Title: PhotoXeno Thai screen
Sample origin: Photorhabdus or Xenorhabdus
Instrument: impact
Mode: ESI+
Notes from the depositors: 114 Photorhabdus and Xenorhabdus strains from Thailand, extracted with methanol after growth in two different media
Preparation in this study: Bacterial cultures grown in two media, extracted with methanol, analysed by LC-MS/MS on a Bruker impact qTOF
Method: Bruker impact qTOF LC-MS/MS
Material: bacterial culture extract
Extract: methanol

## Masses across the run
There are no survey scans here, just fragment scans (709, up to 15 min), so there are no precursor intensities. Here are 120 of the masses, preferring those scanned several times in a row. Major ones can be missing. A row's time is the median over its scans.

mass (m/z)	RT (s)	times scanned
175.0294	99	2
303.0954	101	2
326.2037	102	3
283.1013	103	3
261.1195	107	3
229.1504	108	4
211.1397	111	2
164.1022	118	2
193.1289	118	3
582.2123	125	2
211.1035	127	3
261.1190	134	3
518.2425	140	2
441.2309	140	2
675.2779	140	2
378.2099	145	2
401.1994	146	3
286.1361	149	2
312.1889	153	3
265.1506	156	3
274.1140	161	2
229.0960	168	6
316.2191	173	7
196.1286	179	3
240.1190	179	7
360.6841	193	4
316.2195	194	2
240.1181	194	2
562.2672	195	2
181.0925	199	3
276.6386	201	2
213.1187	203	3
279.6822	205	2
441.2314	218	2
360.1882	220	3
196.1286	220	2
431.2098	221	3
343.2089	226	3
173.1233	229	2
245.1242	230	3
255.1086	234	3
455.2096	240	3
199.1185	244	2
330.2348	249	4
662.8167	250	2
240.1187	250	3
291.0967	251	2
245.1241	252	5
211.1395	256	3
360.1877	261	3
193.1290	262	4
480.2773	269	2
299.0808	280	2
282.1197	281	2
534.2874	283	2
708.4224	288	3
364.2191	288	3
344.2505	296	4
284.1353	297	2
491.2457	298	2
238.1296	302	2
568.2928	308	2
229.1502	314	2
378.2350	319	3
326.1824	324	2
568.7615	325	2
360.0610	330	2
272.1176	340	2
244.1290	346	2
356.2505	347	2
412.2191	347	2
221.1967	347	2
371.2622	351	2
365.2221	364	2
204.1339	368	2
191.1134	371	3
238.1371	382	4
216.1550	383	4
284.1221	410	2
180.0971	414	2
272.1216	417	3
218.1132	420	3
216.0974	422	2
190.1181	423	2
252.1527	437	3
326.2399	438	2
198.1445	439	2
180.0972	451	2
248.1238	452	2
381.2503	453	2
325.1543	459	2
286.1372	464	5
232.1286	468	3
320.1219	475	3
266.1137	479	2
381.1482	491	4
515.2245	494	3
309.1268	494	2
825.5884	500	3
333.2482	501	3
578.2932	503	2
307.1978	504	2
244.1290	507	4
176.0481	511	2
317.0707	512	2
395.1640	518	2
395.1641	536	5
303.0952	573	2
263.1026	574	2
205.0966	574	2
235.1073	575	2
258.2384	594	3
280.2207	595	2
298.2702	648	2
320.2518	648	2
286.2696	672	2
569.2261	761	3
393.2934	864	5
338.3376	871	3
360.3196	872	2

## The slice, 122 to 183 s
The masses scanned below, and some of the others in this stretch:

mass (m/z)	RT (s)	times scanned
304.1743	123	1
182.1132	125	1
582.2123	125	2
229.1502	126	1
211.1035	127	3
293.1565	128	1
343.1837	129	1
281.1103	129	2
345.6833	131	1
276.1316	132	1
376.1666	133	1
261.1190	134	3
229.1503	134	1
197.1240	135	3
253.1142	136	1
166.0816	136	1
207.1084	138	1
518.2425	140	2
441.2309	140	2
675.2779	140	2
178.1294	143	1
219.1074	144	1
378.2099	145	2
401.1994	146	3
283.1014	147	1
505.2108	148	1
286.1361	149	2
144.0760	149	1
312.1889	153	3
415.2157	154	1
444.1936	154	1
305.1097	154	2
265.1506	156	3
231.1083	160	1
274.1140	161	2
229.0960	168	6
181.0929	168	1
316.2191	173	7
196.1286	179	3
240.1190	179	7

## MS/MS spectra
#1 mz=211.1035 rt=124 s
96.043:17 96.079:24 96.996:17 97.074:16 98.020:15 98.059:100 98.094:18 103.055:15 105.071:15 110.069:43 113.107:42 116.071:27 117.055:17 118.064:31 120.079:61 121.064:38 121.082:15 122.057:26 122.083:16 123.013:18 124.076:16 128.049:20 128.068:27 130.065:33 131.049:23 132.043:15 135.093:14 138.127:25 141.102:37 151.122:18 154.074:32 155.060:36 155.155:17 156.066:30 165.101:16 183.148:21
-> Fragments with one fitting formula: 113.107 C6H13N2+. No confident formula. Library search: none.

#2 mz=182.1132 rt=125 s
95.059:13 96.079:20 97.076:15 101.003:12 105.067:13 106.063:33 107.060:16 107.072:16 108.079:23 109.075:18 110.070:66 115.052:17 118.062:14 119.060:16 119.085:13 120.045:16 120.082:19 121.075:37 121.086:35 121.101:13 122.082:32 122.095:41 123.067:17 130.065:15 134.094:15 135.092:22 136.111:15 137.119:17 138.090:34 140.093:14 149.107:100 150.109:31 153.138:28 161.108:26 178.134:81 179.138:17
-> No confident formula. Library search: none.

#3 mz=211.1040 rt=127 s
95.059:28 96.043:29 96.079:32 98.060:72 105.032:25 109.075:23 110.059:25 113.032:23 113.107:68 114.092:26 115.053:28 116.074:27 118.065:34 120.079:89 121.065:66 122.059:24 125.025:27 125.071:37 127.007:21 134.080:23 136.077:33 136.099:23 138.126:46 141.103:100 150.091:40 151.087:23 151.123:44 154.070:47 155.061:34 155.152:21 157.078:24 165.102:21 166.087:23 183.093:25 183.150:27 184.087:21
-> Fragments with one fitting formula: 134.080 C5H12NO3+, 113.107 C6H13N2+. Ranked ion formulas (unconfirmed): C10H15N2O3+ 0.43. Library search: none.

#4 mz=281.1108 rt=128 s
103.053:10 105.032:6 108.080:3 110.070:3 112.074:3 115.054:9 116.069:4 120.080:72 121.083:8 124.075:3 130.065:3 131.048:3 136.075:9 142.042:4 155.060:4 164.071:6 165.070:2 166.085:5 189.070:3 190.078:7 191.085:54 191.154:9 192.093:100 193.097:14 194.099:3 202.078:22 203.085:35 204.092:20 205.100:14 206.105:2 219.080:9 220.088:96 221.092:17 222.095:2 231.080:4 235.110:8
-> Ion formula probably C13H17N2O5+. This scan alone may not settle the call. Much of the strong signal is not assigned to this ion.

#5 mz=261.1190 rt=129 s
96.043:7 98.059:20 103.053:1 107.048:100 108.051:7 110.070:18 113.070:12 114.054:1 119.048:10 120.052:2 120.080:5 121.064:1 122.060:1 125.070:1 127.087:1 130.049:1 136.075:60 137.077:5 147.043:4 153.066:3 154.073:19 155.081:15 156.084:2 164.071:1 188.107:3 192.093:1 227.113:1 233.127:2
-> [M+H]+ of C14H16N2O3; probably cyclo(tyrosyl-prolyl), O=C1NC(Cc2ccc(O)cc2)C(=O)N2CCCC12 or a near isomer. Estimated probability 0.87. Likely class: Carboxylic acids and derivatives.
Assigned peaks:
  m/z 155.081 C7H11N2O2+
  m/z 136.075 C8H10NO+
  m/z 119.048 C8H7O+
  m/z 113.070 C5H9N2O+
  m/z 107.048 C7H7O+
  m/z 98.059 C5H8NO+
  m/z 96.043 C5H6NO+

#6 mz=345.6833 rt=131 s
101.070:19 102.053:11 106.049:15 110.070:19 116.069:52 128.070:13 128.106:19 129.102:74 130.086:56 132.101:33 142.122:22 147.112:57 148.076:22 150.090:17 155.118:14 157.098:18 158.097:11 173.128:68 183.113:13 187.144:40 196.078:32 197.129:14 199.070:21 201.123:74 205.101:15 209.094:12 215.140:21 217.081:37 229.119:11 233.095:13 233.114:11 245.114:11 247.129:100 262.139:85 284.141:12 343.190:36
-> Fragments with one fitting formula: 116.069 C5H10NO2+, 102.053 C4H8NO2+, 101.070 C4H9N2O+. No confident formula. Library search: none.

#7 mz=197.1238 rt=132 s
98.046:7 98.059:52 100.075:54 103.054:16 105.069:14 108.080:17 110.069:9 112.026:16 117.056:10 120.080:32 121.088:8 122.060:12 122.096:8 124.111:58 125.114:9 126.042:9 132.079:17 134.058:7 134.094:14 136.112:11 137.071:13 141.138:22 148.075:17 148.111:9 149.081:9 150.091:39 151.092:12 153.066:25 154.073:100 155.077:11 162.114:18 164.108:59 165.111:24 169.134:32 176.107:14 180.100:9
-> Fragments with one fitting formula: 141.138 C8H17N2+, 122.096 C8H12N+. No confident formula. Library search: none.

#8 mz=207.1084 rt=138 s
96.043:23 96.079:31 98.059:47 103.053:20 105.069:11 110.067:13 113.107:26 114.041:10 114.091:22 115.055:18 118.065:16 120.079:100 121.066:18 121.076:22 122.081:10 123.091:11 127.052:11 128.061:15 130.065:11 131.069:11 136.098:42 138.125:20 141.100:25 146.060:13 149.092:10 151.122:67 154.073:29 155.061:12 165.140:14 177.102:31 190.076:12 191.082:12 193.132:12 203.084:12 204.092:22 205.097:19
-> Fragments with one fitting formula: 113.107 C6H13N2+. No confident formula. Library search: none.

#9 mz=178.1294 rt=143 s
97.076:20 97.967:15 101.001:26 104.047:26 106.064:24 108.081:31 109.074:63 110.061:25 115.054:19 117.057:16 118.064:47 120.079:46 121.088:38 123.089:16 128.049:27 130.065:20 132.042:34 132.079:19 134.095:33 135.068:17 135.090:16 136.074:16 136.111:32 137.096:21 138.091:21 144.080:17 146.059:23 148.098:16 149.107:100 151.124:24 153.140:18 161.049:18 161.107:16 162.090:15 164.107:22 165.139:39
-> Fragments with one fitting formula: 97.076 C5H9N2+. No confident formula. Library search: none.

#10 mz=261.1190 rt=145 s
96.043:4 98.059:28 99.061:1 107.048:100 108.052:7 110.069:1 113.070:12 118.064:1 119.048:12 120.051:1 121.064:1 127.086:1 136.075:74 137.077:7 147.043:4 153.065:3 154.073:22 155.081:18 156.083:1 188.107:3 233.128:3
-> [M+H]+ of C14H16N2O3; probably cyclo(tyrosyl-prolyl), O=C1NC(Cc2ccc(O)cc2)C(=O)N2CCCC12 or a near isomer. Estimated probability 0.87. Likely class: Carboxylic acids and derivatives.
Assigned peaks:
  m/z 155.081 C7H11N2O2+
  m/z 147.043 C9H7O2+
  m/z 136.075 C8H10NO+
  m/z 119.048 C8H7O+
  m/z 113.070 C5H9N2O+
  m/z 107.048 C7H7O+
  m/z 98.059 C5H8NO+
  m/z 96.043 C5H6NO+

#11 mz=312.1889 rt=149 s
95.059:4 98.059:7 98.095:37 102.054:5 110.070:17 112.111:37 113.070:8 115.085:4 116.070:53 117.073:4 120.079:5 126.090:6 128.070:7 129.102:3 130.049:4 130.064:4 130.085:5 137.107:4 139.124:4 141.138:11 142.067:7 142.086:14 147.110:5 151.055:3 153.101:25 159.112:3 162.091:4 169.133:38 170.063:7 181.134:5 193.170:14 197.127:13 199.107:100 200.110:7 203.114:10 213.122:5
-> Fragments with one fitting formula: 141.138 C8H17N2+, 116.070 C5H10NO2+, 112.111 C7H14N+, 102.054 C4H8NO2+, 98.095 C6H12N+. Ranked ion formulas (unconfirmed): C15H26N3O4+ 0.23. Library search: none.

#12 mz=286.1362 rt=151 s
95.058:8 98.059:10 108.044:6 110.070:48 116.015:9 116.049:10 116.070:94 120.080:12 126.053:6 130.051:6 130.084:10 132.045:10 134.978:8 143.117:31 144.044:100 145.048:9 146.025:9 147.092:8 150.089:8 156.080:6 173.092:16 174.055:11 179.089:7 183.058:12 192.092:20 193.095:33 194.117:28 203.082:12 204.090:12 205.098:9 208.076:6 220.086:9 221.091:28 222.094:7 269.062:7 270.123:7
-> Fragments with one fitting formula: 116.070 C5H10NO2+. Ranked ion formulas (unconfirmed): C12H20N3O5+ 0.08. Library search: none.

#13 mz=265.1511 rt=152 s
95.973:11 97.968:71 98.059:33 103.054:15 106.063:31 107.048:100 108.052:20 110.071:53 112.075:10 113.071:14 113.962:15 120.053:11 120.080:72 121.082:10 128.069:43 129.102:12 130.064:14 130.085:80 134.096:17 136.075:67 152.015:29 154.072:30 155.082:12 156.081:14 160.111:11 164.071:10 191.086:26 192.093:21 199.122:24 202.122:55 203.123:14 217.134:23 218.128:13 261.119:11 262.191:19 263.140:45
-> Ranked ion formulas (unconfirmed): C14H21N2O3+ 0.16. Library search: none.

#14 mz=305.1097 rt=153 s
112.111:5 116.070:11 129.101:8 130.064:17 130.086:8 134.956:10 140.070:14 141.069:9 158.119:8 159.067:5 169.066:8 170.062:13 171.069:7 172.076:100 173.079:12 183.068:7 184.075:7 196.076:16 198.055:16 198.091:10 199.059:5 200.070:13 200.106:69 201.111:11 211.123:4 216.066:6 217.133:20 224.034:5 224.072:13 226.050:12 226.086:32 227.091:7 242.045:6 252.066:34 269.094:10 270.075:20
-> Neutral losses: H2O + NH3 to 270.075. Fragments with one fitting formula: 116.070 C5H10NO2+. Ranked ion formulas (unconfirmed): C15H17N2O5+ 0.16. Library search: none.

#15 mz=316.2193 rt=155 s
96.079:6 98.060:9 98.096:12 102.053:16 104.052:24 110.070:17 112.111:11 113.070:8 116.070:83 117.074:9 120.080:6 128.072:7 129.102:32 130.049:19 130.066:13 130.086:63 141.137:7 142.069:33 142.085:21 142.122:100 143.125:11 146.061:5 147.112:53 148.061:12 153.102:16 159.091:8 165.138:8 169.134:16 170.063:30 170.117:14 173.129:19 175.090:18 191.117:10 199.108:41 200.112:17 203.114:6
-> Ion formula probably C15H30N3O4+. Estimated probability 0.53.
Assigned peaks:
  m/z 199.108 C9H15N2O3+
  m/z 173.129 C8H17N2O2+
  m/z 170.117 C9H16NO2+
  m/z 169.134 C9H17N2O+
  m/z 165.138 C10H17N2+
  m/z 159.091 C10H11N2+
  m/z 153.102 C8H13N2O+
  m/z 148.061 C5H10NO4+
  m/z 147.112 C6H15N2O2+
  m/z 142.122 C8H16NO+
  m/z 142.085 C7H12NO2+
  m/z 141.137 C8H17N2+
  m/z 130.086 C6H12NO2+
  m/z 130.066 C9H8N+
  m/z 130.049 C5H8NO3+
  m/z 129.102 C6H13N2O+
  m/z 116.070 C5H10NO2+
  m/z 113.070 C5H9N2O+
  m/z 112.111 C7H14N+
  m/z 110.070 C5H8N3+
  m/z 102.053 C4H8NO2+
  m/z 98.096 C6H12N+
  m/z 98.060 C5H8NO+
  m/z 96.079 C6H10N+

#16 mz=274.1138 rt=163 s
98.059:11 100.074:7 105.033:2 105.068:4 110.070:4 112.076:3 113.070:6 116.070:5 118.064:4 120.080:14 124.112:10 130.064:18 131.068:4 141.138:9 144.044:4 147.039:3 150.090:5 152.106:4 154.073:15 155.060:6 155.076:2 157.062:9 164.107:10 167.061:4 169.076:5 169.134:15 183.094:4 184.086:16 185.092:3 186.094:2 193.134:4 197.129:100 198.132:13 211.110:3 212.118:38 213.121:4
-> Ion formula probably C14H16N3O3+. This scan alone may not settle the call. Much of the strong signal is not assigned to this ion.

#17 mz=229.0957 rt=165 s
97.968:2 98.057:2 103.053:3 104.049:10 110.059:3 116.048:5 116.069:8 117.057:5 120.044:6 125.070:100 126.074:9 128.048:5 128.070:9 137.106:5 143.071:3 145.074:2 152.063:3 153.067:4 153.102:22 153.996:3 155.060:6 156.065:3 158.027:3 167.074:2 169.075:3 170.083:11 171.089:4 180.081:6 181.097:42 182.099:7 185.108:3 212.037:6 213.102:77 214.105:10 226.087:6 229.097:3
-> Precursor ion composition C13H13N2O2+; no structure assigned.
Assigned peaks:
  m/z 229.097 precursor
  m/z 155.060 C10H7N2+ loss of C3H6O2
  m/z 128.048 C9H6N+
  m/z 125.070 C6H9N2O+
  m/z 120.044 C7H6NO+
  m/z 116.048 C8H6N+
  m/z 104.049 C7H6N+

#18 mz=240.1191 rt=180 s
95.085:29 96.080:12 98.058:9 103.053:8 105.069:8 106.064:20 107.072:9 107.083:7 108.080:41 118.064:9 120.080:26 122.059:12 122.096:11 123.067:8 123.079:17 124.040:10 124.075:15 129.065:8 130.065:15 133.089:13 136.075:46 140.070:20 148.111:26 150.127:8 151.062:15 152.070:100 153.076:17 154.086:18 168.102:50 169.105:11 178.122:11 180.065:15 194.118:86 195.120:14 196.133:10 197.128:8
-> Ranked ion formulas (unconfirmed): C12H18NO4+ 0.27. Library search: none.

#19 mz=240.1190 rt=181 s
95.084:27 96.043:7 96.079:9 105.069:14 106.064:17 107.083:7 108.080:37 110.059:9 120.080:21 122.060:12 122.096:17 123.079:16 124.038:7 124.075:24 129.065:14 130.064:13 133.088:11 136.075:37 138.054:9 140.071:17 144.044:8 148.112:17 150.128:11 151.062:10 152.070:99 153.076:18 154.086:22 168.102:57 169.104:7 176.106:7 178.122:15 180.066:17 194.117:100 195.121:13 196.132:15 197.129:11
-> Ranked ion formulas (unconfirmed): C12H18NO4+ 0.51. Top candidate: [M+H]+ of C12H17NO4. If C12H18NO4+: assigned ions: 196.132 C11H18NO2+, 194.117 C11H16NO2+, 180.066 C9H10NO3+, 178.122 C11H16NO+, 176.106 C11H14NO+, 168.102 C9H14NO2+, 154.086 C8H12NO2+, 152.070 C8H10NO2+, 150.128 C10H16N+, 148.112 C10H14N+, 144.044 C9H6NO+, 140.071 C7H10NO2+, 138.054 C7H8NO2+, 136.075 C8H10NO+, 130.064 C9H8N+, 124.075 C7H10NO+, 124.038 C6H6NO2+, 123.079 C8H11O+, 122.096 C8H12N+, 122.060 C7H8NO+, 110.059 C6H8NO+, 108.080 C7H10N+, 107.083 C8H11+, 106.064 C7H8N+, 105.069 C8H9+, 96.079 C6H10N+, 96.043 C5H6NO+, 95.084 C7H11+. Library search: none.

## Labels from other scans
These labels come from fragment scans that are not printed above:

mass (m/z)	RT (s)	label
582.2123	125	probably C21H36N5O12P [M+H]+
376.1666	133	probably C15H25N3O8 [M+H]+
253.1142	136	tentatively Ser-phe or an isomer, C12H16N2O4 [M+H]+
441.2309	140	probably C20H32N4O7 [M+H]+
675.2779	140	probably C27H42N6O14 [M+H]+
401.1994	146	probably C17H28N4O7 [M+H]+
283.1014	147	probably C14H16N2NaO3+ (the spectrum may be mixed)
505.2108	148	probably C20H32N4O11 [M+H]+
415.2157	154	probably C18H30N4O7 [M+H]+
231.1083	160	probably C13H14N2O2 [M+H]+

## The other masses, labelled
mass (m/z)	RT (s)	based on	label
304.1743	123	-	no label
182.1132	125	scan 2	no label
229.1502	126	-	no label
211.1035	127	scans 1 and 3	no label
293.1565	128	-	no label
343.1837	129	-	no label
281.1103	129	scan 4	tentatively C13H17N2O5+ (the spectrum may be mixed)
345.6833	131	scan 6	no label
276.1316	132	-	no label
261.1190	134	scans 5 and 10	likely cyclo(tyrosyl-prolyl) or an isomer, C14H16N2O3 [M+H]+
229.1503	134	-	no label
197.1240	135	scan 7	no label
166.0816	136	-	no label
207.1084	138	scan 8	no label
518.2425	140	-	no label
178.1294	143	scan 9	no label
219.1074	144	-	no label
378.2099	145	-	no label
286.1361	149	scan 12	no label
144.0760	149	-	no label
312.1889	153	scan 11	no label
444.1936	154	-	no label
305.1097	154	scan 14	no label
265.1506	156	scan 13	no label
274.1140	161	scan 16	tentatively C14H16N3O3+ (the spectrum may be mixed)
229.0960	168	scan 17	C13H13N2O2+
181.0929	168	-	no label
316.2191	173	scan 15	tentatively C15H30N3O4+
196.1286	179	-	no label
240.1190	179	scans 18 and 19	no label